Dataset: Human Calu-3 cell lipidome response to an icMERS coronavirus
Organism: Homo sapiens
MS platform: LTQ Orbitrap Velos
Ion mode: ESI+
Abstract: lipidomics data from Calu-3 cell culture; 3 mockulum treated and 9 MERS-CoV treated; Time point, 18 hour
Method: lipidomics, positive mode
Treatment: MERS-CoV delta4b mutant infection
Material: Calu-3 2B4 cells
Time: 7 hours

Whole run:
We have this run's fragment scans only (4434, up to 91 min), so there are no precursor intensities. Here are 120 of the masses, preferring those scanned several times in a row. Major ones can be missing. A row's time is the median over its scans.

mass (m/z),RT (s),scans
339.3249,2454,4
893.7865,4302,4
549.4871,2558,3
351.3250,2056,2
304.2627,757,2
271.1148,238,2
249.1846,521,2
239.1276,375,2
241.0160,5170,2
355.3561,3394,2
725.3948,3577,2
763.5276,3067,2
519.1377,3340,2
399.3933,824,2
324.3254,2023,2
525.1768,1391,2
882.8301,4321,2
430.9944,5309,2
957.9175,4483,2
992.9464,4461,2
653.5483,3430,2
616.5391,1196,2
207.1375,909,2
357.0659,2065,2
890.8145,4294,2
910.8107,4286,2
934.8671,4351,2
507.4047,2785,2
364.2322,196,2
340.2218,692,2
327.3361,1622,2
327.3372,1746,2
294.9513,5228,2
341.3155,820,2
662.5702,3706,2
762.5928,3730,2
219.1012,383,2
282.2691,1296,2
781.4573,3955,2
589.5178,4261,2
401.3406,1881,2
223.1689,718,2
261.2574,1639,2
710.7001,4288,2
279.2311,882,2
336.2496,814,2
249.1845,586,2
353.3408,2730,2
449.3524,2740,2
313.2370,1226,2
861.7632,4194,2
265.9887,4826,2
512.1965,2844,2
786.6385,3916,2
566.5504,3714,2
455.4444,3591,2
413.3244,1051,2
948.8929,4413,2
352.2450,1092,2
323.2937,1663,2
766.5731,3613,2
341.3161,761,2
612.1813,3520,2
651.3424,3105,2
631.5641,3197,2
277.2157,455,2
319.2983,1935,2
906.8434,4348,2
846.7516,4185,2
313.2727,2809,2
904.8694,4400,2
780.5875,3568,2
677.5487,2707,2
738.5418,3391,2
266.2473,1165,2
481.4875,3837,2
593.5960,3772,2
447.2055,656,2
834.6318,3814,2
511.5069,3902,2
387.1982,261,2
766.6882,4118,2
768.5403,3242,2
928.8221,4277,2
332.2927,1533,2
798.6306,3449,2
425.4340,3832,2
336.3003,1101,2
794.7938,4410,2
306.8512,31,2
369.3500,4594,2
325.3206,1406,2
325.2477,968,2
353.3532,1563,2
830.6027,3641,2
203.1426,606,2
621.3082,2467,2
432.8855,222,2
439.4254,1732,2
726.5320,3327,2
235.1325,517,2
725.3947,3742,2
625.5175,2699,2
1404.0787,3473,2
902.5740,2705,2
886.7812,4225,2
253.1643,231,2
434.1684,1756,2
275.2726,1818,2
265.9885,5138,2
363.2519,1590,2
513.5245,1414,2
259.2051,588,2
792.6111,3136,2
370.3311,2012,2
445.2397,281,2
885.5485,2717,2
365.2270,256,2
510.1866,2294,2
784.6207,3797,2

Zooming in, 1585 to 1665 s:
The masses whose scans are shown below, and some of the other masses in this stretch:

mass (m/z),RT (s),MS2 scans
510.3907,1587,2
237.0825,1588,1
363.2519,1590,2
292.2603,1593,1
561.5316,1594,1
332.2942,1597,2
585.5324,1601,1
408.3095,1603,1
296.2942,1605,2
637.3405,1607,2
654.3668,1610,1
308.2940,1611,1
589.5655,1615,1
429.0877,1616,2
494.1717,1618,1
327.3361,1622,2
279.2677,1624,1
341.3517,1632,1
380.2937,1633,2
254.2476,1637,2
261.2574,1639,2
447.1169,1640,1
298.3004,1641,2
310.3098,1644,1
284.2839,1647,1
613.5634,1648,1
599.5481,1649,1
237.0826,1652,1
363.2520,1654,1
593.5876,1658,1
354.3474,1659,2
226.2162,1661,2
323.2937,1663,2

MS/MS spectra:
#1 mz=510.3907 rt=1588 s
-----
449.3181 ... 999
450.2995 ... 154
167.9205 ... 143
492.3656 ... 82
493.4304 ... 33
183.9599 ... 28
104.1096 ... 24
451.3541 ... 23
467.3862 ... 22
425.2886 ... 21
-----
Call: Tentative composition C26H57NO6P+.

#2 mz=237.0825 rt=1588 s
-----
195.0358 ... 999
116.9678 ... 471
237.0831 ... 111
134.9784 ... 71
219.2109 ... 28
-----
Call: Likely inorganic or metal-containing ion. Confidence 0.93.

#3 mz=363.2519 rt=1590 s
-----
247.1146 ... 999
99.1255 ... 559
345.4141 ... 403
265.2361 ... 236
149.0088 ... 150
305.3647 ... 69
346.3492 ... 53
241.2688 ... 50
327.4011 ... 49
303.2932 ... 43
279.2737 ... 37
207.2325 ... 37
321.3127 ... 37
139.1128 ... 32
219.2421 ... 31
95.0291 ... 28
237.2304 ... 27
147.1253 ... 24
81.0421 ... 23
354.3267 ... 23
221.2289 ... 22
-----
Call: The ion is C22H35O4+. This scan alone may not settle the call. Much of the strong signal is not assigned to this ion.

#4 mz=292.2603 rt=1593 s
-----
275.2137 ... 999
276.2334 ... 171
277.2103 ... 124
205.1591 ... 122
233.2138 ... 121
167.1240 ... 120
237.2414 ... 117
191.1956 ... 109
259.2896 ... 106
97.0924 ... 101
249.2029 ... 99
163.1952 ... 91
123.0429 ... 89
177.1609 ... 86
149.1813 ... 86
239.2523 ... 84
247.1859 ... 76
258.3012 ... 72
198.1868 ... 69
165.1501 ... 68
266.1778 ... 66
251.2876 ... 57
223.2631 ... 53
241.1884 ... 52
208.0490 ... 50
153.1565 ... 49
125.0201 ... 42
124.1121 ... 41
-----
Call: Tentative composition C17H35NNaO+. This ion alone may not settle the call. Much of the strong signal is not assigned to this ion.

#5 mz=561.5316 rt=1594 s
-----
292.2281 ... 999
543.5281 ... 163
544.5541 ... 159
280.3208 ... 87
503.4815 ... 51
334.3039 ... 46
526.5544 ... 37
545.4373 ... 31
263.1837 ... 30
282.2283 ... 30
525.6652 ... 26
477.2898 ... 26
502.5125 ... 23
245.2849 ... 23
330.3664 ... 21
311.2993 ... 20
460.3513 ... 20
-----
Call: Tentative composition C34H70N2NaO2+. This ion alone may not settle the call.

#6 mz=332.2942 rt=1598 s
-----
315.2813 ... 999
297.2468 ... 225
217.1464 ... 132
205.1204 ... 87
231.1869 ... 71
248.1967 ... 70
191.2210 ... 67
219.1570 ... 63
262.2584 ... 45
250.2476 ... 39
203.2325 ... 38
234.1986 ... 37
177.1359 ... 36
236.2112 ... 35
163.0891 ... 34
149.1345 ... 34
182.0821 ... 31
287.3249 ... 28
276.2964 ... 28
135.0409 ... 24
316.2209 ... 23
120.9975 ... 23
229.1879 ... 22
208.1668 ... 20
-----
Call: The ion is C22H38NO+. This scan alone may not settle the call. Much of the strong signal is not assigned to this ion.

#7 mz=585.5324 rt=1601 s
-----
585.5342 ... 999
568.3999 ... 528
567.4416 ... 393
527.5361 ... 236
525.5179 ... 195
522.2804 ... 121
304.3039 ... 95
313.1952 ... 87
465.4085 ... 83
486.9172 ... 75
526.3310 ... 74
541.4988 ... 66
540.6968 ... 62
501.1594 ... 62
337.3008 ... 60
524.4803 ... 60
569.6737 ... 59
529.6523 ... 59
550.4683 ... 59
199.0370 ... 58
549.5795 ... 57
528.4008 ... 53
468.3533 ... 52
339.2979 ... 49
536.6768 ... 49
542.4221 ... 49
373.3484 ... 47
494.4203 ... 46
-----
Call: The ion is C36H70N2NaO2+. This ion alone may not settle the call.

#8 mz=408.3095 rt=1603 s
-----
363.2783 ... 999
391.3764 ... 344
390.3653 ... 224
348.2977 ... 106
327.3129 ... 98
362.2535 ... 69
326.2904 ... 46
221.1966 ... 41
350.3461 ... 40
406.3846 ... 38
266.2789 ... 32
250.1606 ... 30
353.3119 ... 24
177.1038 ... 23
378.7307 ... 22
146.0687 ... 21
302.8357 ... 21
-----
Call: Tentative composition C24H42NO4+.

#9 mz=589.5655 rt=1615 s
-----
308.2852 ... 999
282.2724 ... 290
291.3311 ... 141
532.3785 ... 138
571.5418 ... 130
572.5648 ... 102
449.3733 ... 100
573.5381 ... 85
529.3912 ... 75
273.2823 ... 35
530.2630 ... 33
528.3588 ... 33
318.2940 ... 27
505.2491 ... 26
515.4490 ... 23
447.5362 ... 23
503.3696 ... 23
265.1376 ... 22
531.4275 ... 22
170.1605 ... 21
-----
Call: Tentative composition C38H73N2O2+. This scan alone may not settle the call.

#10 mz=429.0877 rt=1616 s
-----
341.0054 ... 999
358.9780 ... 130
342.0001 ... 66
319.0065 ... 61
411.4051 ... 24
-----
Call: Likely siloxane background ion. This scan alone may not settle the call. Confidence 0.93.

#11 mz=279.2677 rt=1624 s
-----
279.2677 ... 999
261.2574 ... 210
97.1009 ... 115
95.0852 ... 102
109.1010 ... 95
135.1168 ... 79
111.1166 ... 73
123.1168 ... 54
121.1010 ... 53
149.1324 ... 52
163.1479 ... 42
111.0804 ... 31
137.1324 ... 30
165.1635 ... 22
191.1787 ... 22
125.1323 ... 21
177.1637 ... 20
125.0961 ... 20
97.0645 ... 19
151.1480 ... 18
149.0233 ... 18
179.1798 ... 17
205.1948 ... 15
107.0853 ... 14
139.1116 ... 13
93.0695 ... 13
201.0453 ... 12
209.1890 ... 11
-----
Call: A weak lead: FA 19:1, C19H36O2, [M+H-H2O]+. Confidence 0.52.
Assigned peaks:
- m/z 279.2677 C19H35O+ (precursor)
- m/z 261.2574 C19H33+ (H2O lost)
- m/z 209.1890 C14H25O+ (C5H10 lost)
- m/z 205.1948 C15H25+ (C4H10O lost)
- m/z 191.1787 C14H23+ (C5H12O lost)
- m/z 179.1798 C13H23+
- m/z 177.1637 C13H21+
- m/z 165.1635 C12H21+
- m/z 163.1479 C12H19+
- m/z 151.1480 C11H19+
- m/z 149.1324 C11H17+
- m/z 139.1116 C9H15O+
- m/z 137.1324 C10H17+
- m/z 135.1168 C10H15+
- m/z 125.1323 C9H17+
- m/z 125.0961 C8H13O+
- m/z 123.1168 C9H15+
- m/z 121.1010 C9H13+
- m/z 111.1166 C8H15+
- m/z 111.0804 C7H11O+
- m/z 109.1010 C8H13+
- m/z 107.0853 C8H11+
- m/z 97.1009 C7H13+
- m/z 97.0645 C6H9O+
- m/z 95.0852 C7H11+
- m/z 93.0695 C7H9+

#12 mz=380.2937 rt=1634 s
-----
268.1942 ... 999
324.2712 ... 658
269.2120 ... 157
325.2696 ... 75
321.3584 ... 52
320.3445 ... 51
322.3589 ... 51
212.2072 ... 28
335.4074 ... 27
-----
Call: The ion is C26H38NO+. This scan alone may not settle the call.

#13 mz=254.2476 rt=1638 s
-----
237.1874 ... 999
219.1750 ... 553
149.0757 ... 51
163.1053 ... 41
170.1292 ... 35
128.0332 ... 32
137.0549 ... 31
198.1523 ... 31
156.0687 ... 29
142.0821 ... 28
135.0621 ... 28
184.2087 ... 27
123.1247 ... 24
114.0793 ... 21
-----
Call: The ion is C16H32NO+. This scan alone may not settle the call. Much of the strong signal is not assigned to this ion.

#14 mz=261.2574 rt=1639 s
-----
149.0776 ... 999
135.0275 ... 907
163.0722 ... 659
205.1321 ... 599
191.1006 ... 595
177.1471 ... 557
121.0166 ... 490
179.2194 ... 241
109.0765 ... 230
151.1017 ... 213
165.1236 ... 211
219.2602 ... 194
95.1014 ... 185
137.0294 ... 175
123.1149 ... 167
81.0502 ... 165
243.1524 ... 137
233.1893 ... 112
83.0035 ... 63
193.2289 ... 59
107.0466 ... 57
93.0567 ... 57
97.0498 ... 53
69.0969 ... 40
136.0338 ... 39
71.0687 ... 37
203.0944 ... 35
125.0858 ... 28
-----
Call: The ion is C19H33+. This scan alone may not settle the call. Much of the strong signal is not assigned to this ion.

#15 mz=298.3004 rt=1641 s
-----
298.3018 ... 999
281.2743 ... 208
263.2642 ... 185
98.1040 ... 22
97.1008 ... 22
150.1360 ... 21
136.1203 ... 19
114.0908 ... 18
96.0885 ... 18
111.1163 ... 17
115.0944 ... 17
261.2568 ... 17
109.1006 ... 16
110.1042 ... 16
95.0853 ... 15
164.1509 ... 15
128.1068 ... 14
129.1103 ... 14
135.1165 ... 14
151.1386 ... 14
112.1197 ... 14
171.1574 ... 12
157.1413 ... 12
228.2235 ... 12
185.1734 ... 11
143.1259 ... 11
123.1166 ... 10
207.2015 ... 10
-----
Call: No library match. No confident formula. Losses from the precursor: NH3 to 281.2743, H2O + NH3 to 263.2642. Low-mass fragments fit 97.1008 C7H13+, 95.0853 C7H11+.

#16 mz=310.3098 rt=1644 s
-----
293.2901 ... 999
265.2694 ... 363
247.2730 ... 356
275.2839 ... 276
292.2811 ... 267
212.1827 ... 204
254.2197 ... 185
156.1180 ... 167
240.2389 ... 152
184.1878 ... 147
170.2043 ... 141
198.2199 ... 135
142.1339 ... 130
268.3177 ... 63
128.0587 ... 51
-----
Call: Tentative composition C20H40NO+. This scan alone may not settle the call.

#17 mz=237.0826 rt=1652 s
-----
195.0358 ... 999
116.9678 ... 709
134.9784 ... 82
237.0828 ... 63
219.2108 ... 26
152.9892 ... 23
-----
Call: Likely inorganic or metal-containing ion. Confidence 0.93.

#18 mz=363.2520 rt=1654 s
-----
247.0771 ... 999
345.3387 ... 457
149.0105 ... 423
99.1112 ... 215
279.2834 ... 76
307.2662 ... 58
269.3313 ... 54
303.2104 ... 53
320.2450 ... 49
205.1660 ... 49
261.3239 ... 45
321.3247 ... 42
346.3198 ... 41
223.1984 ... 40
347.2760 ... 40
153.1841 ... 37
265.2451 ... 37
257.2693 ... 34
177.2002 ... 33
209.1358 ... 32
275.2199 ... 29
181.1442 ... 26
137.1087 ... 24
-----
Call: The ion is C22H35O4+. This scan alone may not settle the call. Much of the strong signal is not assigned to this ion.

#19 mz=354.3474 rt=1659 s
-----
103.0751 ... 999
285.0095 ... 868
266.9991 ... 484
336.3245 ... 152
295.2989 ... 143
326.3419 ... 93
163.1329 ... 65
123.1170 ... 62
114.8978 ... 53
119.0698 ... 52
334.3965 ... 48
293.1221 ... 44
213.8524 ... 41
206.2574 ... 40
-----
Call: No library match. No confident formula. Low-mass fragments fit 123.1170 C9H15+, 119.0698 C5H11O3+, 103.0751 C5H11O2+.

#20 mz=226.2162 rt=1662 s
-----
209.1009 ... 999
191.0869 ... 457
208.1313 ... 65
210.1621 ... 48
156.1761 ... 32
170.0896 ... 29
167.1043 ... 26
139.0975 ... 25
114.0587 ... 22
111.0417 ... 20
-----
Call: The ion is C14H28NO+. This scan alone may not settle the call. Much of the strong signal is not assigned to this ion.

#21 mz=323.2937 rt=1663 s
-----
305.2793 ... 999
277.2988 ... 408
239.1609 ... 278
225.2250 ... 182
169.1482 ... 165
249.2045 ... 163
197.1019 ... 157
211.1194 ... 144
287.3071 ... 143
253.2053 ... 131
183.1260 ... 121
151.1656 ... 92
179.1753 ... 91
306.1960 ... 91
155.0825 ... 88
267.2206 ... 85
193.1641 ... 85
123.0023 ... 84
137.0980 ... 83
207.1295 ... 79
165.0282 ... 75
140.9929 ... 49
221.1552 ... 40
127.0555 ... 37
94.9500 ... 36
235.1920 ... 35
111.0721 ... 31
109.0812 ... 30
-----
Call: The ion is C21H39O2+. This scan alone may not settle the call. Much of the strong signal is not assigned to this ion.

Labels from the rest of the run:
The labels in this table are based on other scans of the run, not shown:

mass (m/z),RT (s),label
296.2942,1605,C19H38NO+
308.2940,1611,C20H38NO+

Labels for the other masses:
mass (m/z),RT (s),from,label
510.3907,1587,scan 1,tentatively C26H57NO6P+
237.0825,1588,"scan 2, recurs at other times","probably an inorganic or metal-containing ion (perhaps background, or a peak's tail)"
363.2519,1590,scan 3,probably C22H35O4+ (the spectrum may be mixed)
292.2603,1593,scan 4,tentatively C17H35NNaO+ (the spectrum may be mixed)
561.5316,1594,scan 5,tentatively C34H70N2NaO2+
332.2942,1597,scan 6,probably C22H38NO+ (the spectrum may be mixed)
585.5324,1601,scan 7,probably C36H70N2NaO2+
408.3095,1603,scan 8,tentatively C24H42NO4+
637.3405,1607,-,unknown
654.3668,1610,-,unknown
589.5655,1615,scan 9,tentatively C38H73N2O2+
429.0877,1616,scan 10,probably a siloxane background ion
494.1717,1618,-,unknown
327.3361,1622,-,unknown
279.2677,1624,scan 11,"tentatively FA 19:1, C19H36O2 [M+H-H2O]+"
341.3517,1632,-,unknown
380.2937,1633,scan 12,probably C26H38NO+
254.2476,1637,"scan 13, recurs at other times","probably C16H32NO+ (the spectrum may be mixed) (perhaps background, or a peak's tail)"
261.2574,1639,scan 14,probably C19H33+ (the spectrum may be mixed)
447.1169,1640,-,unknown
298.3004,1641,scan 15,unknown
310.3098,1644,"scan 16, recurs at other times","tentatively C20H40NO+ (perhaps background, or a peak's tail)"
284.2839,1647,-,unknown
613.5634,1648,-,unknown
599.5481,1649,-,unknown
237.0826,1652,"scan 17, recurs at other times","probably an inorganic or metal-containing ion (perhaps background, or a peak's tail)"
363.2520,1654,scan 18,probably C22H35O4+ (the spectrum may be mixed)
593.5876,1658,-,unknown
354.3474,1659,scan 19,unknown
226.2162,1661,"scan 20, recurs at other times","probably C14H28NO+ (the spectrum may be mixed) (perhaps background, or a peak's tail)"
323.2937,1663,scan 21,probably C21H39O2+ (the spectrum may be mixed)